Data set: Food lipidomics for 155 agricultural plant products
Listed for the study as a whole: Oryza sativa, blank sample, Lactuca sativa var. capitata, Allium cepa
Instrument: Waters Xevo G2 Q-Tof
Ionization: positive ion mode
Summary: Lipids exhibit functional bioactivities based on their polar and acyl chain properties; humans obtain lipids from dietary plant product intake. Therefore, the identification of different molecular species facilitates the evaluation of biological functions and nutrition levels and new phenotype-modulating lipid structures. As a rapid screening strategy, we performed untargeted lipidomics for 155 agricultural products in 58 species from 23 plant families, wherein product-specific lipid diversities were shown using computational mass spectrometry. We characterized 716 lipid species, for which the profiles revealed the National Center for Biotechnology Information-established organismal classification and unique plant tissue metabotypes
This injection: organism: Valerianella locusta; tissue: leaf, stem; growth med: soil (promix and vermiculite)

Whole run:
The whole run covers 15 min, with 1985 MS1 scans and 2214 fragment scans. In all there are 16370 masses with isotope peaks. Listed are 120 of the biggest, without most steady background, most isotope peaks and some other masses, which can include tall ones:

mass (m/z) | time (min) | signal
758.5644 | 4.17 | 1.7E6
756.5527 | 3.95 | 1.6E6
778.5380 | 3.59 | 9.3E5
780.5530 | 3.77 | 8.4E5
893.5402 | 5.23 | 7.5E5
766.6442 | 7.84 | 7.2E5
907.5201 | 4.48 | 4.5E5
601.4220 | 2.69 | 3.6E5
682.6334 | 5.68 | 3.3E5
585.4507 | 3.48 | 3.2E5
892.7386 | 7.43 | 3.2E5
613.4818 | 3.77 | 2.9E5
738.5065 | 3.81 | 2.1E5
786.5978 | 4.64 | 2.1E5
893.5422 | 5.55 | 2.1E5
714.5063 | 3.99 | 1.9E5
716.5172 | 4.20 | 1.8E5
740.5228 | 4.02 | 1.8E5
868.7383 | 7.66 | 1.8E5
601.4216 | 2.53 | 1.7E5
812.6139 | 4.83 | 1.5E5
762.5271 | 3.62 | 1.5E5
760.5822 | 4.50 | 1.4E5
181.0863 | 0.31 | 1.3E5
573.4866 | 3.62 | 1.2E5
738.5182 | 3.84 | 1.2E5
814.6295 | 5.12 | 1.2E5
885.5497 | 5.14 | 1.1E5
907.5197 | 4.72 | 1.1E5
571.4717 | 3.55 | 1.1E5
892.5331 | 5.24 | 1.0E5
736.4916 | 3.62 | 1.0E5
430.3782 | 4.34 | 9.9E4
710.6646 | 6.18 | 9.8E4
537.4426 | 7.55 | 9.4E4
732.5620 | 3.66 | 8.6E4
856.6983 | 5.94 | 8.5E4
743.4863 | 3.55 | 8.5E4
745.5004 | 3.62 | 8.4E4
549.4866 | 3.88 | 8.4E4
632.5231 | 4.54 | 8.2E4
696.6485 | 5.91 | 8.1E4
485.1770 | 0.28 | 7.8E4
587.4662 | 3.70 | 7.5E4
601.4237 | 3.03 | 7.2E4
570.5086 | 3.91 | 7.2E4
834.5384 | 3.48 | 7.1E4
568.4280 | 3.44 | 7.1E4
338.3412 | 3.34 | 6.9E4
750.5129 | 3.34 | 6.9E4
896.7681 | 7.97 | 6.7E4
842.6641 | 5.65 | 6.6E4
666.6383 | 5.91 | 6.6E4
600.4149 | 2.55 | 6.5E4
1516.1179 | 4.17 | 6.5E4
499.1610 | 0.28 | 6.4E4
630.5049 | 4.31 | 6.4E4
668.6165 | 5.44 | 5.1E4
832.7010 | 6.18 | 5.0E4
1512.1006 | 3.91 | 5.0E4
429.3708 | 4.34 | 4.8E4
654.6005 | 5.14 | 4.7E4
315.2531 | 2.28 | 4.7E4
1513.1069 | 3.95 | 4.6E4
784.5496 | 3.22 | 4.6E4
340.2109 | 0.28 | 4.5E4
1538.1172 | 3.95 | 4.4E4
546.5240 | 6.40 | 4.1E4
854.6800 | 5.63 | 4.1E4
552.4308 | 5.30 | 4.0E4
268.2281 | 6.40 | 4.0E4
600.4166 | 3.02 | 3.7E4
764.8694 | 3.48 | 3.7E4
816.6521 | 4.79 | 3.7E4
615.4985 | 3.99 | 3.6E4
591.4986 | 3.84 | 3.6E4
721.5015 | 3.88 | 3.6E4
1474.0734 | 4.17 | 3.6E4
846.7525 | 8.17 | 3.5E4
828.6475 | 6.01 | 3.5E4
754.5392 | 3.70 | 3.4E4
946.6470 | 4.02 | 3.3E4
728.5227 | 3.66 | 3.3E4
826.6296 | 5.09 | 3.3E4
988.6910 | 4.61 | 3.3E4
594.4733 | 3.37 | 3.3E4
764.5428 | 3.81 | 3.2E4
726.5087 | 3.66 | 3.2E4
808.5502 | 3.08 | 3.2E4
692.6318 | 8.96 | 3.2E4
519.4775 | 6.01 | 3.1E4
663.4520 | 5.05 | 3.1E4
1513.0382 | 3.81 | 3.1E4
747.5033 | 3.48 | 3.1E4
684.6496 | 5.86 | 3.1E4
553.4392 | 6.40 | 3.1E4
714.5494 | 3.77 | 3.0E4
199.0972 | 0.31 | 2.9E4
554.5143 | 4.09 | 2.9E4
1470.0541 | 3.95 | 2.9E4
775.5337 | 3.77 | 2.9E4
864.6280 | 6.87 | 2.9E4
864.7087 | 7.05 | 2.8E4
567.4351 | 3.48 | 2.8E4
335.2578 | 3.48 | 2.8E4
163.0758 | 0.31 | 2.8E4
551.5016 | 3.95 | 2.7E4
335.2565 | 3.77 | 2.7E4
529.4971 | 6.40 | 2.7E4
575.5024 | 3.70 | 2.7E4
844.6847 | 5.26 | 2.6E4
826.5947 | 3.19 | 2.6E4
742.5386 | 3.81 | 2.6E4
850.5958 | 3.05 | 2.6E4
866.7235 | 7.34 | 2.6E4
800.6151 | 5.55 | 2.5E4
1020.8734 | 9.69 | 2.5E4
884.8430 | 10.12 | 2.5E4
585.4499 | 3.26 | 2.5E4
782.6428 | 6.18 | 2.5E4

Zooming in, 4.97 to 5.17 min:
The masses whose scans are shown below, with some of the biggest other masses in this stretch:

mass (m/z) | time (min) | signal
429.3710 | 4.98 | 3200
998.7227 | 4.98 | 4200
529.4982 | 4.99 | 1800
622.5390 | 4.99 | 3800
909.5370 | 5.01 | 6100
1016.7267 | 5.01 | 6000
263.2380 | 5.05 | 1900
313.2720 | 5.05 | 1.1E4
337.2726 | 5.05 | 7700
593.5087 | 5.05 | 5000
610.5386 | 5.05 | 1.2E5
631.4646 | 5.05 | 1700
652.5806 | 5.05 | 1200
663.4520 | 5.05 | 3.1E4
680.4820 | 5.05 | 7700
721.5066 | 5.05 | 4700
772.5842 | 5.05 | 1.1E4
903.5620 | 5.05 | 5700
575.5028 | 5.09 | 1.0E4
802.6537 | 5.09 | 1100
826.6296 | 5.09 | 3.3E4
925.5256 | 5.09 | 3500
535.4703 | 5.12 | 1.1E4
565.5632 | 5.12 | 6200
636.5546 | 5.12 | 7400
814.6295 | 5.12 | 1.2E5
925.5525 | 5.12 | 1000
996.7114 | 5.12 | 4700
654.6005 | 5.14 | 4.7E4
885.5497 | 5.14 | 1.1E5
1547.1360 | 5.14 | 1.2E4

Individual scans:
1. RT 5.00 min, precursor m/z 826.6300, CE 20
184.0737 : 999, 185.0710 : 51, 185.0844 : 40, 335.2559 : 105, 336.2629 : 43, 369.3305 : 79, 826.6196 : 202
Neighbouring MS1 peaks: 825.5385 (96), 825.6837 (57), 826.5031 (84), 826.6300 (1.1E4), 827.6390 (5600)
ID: The ion is C47H89NO8P+. Class: Glycerophospholipids. A better scan would help confirm this.
Peak formulas, by exact mass:
m/z 184.0737 C5H15NO4P+
m/z 335.2559 C21H35O3+

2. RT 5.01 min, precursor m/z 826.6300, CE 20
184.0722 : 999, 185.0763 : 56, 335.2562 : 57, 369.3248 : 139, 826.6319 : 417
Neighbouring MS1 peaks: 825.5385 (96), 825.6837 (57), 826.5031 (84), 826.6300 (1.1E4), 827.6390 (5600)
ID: The ion is C47H89NO8P+. Class: Glycerophospholipids. A better scan would help confirm this.
Peak formulas, by exact mass:
m/z 184.0722 C5H15NO4P+
m/z 335.2562 C21H35O3+
m/z 826.6319 precursor

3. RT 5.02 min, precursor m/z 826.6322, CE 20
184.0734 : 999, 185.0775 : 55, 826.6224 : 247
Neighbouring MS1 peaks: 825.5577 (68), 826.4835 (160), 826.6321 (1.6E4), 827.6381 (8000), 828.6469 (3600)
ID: The ion is C47H89NO8P+. Class: Glycerophospholipids. A better scan would help confirm this.
Peak formulas, by exact mass:
m/z 184.0734 C5H15NO4P+
m/z 826.6224 precursor

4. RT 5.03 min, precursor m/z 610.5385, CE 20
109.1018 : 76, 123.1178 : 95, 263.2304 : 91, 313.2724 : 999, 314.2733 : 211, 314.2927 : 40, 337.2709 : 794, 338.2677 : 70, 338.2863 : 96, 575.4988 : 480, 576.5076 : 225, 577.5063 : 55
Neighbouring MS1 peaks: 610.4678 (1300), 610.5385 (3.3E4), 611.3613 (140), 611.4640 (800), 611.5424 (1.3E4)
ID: Lipid: DG 16:0_18:2 (C37H68O5, [M+NH4]+). Double-bond positions are not determined.
Peak formulas, by exact mass:
m/z 109.1018 C8H13+
m/z 123.1178 C9H15+
m/z 313.2724 C19H37O3+
m/z 338.2677 C20H36NO3+
m/z 576.5076 C37H68O4+•

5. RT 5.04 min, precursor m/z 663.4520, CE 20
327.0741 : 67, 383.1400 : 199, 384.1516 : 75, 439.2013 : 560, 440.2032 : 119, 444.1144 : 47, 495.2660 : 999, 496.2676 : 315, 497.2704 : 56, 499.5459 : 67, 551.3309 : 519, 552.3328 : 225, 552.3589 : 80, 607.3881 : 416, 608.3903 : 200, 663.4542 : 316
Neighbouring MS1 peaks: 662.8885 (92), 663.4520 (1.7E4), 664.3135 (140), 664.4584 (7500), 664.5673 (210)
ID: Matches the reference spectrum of Tris(2,4-di-tert-butylphenyl)phosphate. Formula C42H63O4P, ion [M+H]+, structure CC(C)(C)c1ccc(OP(=O)(Oc2ccc(C(C)(C)C)cc2C(C)(C)C)Oc2ccc(C(C)(C)C)cc2C(C)(C)C)c(C(C)(C)C)c1. Compound class: Organic phosphoric acids and derivatives.
Peak formulas, by exact mass:
m/z 383.1400 C22H24O4P+
m/z 439.2013 C26H32O4P+
m/z 495.2660 C30H40O4P+
m/z 551.3309 C34H48O4P+
m/z 607.3881 C38H56O4P+ loss of C4H8
m/z 663.4542 precursor

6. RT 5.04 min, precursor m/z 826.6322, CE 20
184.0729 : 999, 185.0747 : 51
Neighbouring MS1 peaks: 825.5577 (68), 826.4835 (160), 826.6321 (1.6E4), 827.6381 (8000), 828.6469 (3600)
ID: Ion C47H89NO8P+, likely [M+H]+ of C47H88NO8P; structure open. Class: Glycerophospholipids.
Peak formulas, by exact mass:
m/z 184.0729 C5H15NO4P+

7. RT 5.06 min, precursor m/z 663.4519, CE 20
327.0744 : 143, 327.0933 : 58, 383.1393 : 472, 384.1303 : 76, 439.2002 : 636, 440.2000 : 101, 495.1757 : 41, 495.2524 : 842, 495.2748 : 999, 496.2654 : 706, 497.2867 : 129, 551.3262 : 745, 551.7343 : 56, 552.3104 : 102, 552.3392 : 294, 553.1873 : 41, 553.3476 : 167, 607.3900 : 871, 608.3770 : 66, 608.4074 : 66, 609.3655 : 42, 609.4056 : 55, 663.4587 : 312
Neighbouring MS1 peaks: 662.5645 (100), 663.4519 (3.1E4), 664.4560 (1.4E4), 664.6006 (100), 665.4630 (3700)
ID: The ion is C42H64O4P+. Class: Organic phosphoric acids and derivatives.
Peak formulas, by exact mass:
m/z 383.1393 C22H24O4P+
m/z 439.2002 C26H32O4P+
m/z 551.3262 C34H48O4P+
m/z 552.3392 C34H49O4P+•
m/z 553.3476 C34H50O4P+
m/z 607.3900 C38H56O4P+ loss of C4H8
m/z 609.4056 C38H58O4P+ loss of C4H6
m/z 663.4587 precursor

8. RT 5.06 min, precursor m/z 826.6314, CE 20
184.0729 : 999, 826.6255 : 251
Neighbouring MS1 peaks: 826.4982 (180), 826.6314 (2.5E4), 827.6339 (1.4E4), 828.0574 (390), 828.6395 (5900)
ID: Ion C47H89NO8P+, likely [M+H]+ of C47H88NO8P; structure open. Class: Glycerophospholipids.
Peak formulas, by exact mass:
m/z 184.0729 C5H15NO4P+
m/z 826.6255 precursor

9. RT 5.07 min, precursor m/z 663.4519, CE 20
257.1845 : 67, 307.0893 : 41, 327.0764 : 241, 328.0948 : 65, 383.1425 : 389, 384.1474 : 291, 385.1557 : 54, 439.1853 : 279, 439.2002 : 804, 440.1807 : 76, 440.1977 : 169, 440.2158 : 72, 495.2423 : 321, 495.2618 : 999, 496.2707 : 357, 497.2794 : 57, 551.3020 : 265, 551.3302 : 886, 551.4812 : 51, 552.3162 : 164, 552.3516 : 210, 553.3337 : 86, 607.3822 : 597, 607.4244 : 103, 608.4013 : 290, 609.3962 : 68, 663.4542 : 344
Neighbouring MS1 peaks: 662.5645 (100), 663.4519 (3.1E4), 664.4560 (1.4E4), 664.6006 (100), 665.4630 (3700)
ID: Ion C42H64O4P+, likely [M+H]+ of C42H63O4P; structure open. Class: Organic phosphoric acids and derivatives.
Candidates for C42H63O4P [M+H]+, with the chance of each:
Tris(2,4-di-tert-butylphenyl)phosphate, CC(C)(C)c1ccc(OP(=O)(Oc2ccc(C(C)(C)C)cc2C(C)(C)C)Oc2ccc(C(C)(C)C)cc2C(C)(C)C)c(C(C)(C)C)c1 (0.15)
tris(2,5-ditert-butylphenyl) phosphate, CC(C)(C)c1ccc(C(C)(C)C)c(OP(=O)(Oc2cc(C(C)(C)C)ccc2C(C)(C)C)Oc2cc(C(C)(C)C)ccc2C(C)(C)C)c1 (0.03)
none of these (0.82)
Peak formulas, by exact mass:
m/z 327.0764 C18H16O4P+
m/z 383.1425 C22H24O4P+
m/z 384.1474 C22H25O4P+•
m/z 385.1557 C22H26O4P+
m/z 439.2002 C26H32O4P+
m/z 496.2707 C30H41O4P+•
m/z 497.2794 C30H42O4P+
m/z 551.3302 C34H48O4P+
m/z 607.4244 C39H60O3P+ loss of C3H4O
m/z 608.4013 C38H57O4P+•
m/z 663.4542 precursor

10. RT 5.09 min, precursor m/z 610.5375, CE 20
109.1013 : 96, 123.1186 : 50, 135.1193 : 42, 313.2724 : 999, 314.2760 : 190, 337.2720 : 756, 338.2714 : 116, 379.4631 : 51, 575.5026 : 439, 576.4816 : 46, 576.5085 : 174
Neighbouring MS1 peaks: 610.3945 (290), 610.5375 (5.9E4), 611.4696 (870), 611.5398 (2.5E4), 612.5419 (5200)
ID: diacylglycerol; DG 16:0_18:2; C37H68O5; [M+NH4]+. Chain lengths come from the fragments; sn-positions and double-bond positions are open.
Peak formulas, by exact mass:
m/z 109.1013 C8H13+
m/z 313.2724 C19H37O3+
m/z 337.2720 C21H37O3+
m/z 338.2714 C20H36NO3+
m/z 575.5026 C37H67O4+ loss of H2O + NH3

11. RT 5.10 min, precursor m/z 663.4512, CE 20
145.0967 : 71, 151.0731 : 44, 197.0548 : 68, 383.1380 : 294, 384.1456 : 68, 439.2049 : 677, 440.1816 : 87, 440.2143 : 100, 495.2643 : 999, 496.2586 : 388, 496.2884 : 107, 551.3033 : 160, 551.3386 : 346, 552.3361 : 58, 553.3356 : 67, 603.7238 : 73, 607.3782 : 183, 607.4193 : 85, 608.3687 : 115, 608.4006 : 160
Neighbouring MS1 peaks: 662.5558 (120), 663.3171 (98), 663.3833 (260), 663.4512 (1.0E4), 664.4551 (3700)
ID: The ion is C42H64O4P+.
Candidates for C42H63O4P [M+H]+, with the chance of each:
Tris(2,4-di-tert-butylphenyl)phosphate, CC(C)(C)c1ccc(OP(=O)(Oc2ccc(C(C)(C)C)cc2C(C)(C)C)Oc2ccc(C(C)(C)C)cc2C(C)(C)C)c(C(C)(C)C)c1 (0.14)
none of these (0.86)
Peak formulas, by exact mass:
m/z 383.1380 C22H24O4P+
m/z 439.2049 C26H32O4P+
m/z 440.2143 C26H33O4P+•
m/z 495.2643 C30H40O4P+
m/z 608.4006 C38H57O4P+•

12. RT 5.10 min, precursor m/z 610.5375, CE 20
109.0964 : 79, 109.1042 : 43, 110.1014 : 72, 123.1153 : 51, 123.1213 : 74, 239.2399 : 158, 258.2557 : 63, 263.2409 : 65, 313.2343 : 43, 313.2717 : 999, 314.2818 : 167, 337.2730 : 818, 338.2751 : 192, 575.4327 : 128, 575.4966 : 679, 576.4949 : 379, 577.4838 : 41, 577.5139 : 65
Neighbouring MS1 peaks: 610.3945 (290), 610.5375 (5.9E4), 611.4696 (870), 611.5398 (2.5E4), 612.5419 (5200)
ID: The ion is C37H72NO5+. Class: Glycerolipids. A better scan would help confirm this.
Peak formulas, by exact mass:
m/z 313.2717 C19H37O3+
m/z 337.2730 C21H37O3+
m/z 576.4949 C36H66NO4+

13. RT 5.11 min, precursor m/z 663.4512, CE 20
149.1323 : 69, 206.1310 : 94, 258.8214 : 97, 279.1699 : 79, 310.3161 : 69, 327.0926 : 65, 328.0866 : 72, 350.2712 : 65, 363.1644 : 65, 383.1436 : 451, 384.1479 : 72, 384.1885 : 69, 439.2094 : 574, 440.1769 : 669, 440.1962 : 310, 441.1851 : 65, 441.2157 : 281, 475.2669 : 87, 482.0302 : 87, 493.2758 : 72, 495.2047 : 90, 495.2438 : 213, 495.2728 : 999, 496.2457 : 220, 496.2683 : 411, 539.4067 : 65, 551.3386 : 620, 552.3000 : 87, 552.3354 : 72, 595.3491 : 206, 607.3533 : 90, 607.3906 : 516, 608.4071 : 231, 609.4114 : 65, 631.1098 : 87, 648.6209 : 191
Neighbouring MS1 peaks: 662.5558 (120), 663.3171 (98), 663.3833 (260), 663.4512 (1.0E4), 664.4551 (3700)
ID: The ion is C42H64O4P+. Some main peaks are unassigned, so the spectrum may be mixed.

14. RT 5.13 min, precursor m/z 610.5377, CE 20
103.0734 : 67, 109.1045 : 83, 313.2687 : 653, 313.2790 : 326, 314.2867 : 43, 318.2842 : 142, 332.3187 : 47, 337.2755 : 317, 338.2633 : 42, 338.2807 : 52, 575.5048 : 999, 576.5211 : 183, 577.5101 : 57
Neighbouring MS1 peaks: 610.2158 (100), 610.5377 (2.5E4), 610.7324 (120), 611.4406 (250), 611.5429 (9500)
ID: Ion C37H72NO5+, likely [M+NH4]+ of C37H68O5; structure open. Class: Glycerolipids. A better scan would help confirm this.
Peak formulas, by exact mass:
m/z 314.2867 C22H36N+
m/z 337.2755 C21H37O3+
m/z 575.5048 C37H67O4+ loss of H2O + NH3

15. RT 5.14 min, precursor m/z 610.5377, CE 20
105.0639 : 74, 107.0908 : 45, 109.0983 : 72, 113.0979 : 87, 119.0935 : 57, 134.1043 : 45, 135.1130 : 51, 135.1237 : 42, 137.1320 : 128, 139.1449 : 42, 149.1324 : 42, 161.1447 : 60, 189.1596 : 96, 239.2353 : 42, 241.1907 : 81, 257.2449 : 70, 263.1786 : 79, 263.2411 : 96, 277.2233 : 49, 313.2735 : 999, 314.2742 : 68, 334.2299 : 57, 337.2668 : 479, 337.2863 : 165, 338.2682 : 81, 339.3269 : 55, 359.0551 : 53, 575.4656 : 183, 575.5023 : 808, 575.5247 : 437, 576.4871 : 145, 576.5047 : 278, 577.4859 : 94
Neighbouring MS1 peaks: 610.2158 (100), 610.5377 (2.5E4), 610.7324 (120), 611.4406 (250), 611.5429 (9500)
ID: The ion is C37H72NO5+. Class: Glycerolipids.
Peak formulas, by exact mass:
m/z 137.1320 C10H17+
m/z 149.1324 C11H17+
m/z 239.2353 C16H31O+
m/z 263.1786 C20H23+
m/z 313.2735 C19H37O3+
m/z 339.3269 C22H43O2+
m/z 575.5023 C37H67O4+ loss of H2O + NH3
m/z 575.5247 C37H69NO3+•

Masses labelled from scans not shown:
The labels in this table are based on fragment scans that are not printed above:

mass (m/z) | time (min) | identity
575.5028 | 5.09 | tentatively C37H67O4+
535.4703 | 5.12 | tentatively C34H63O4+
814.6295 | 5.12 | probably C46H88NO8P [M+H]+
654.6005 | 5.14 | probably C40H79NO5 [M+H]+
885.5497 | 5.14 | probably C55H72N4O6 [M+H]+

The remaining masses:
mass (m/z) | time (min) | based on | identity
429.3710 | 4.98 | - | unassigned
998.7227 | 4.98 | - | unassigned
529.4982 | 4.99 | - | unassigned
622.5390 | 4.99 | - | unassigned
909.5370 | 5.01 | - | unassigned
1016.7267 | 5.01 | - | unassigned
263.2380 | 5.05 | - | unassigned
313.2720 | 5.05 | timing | probably an in-source fragment of the molecule that gives 610.5386 (DG 16:0_18:2)
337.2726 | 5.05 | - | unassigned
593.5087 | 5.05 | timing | probably [M+H]+ of the molecule that gives 610.5386 (DG 16:0_18:2)
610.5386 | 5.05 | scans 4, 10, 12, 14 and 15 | DG 16:0_18:2, C37H68O5 [M+NH4]+
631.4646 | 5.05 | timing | probably [M+K]+ of the molecule that gives 610.5386 (DG 16:0_18:2)
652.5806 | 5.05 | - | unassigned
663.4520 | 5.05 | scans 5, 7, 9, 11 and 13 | putatively Tris(2,4-di-tert-butylphenyl)phosphate, C42H63O4P [M+H]+, usually a lab contaminant
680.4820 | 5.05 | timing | probably [M+NH4]+ of the molecule that gives 663.4520 (putatively Tris(2,4-di-tert-butylphenyl)phosphate), usually a lab contaminant
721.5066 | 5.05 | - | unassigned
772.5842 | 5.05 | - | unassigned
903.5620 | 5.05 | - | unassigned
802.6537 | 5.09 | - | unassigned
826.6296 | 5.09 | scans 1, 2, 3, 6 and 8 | probably C47H88NO8P [M+H]+
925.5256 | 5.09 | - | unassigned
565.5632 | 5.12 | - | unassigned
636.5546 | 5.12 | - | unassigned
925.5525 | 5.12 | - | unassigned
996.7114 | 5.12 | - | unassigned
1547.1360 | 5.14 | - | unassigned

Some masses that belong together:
- At 5.05 min, 4 masses probably come from one molecule, DG 16:0_18:2 (C37H68O5): 610.5386 [M+NH4]+, 593.5087 [M+H]+, 631.4646 [M+K]+ and 313.2720 fragment.
- At 5.05 min, 2 masses probably come from one molecule, putatively Tris(2,4-di-tert-butylphenyl)phosphate (C42H63O4P), usually a lab contaminant: 663.4520 [M+H]+ and 680.4820 [M+NH4]+.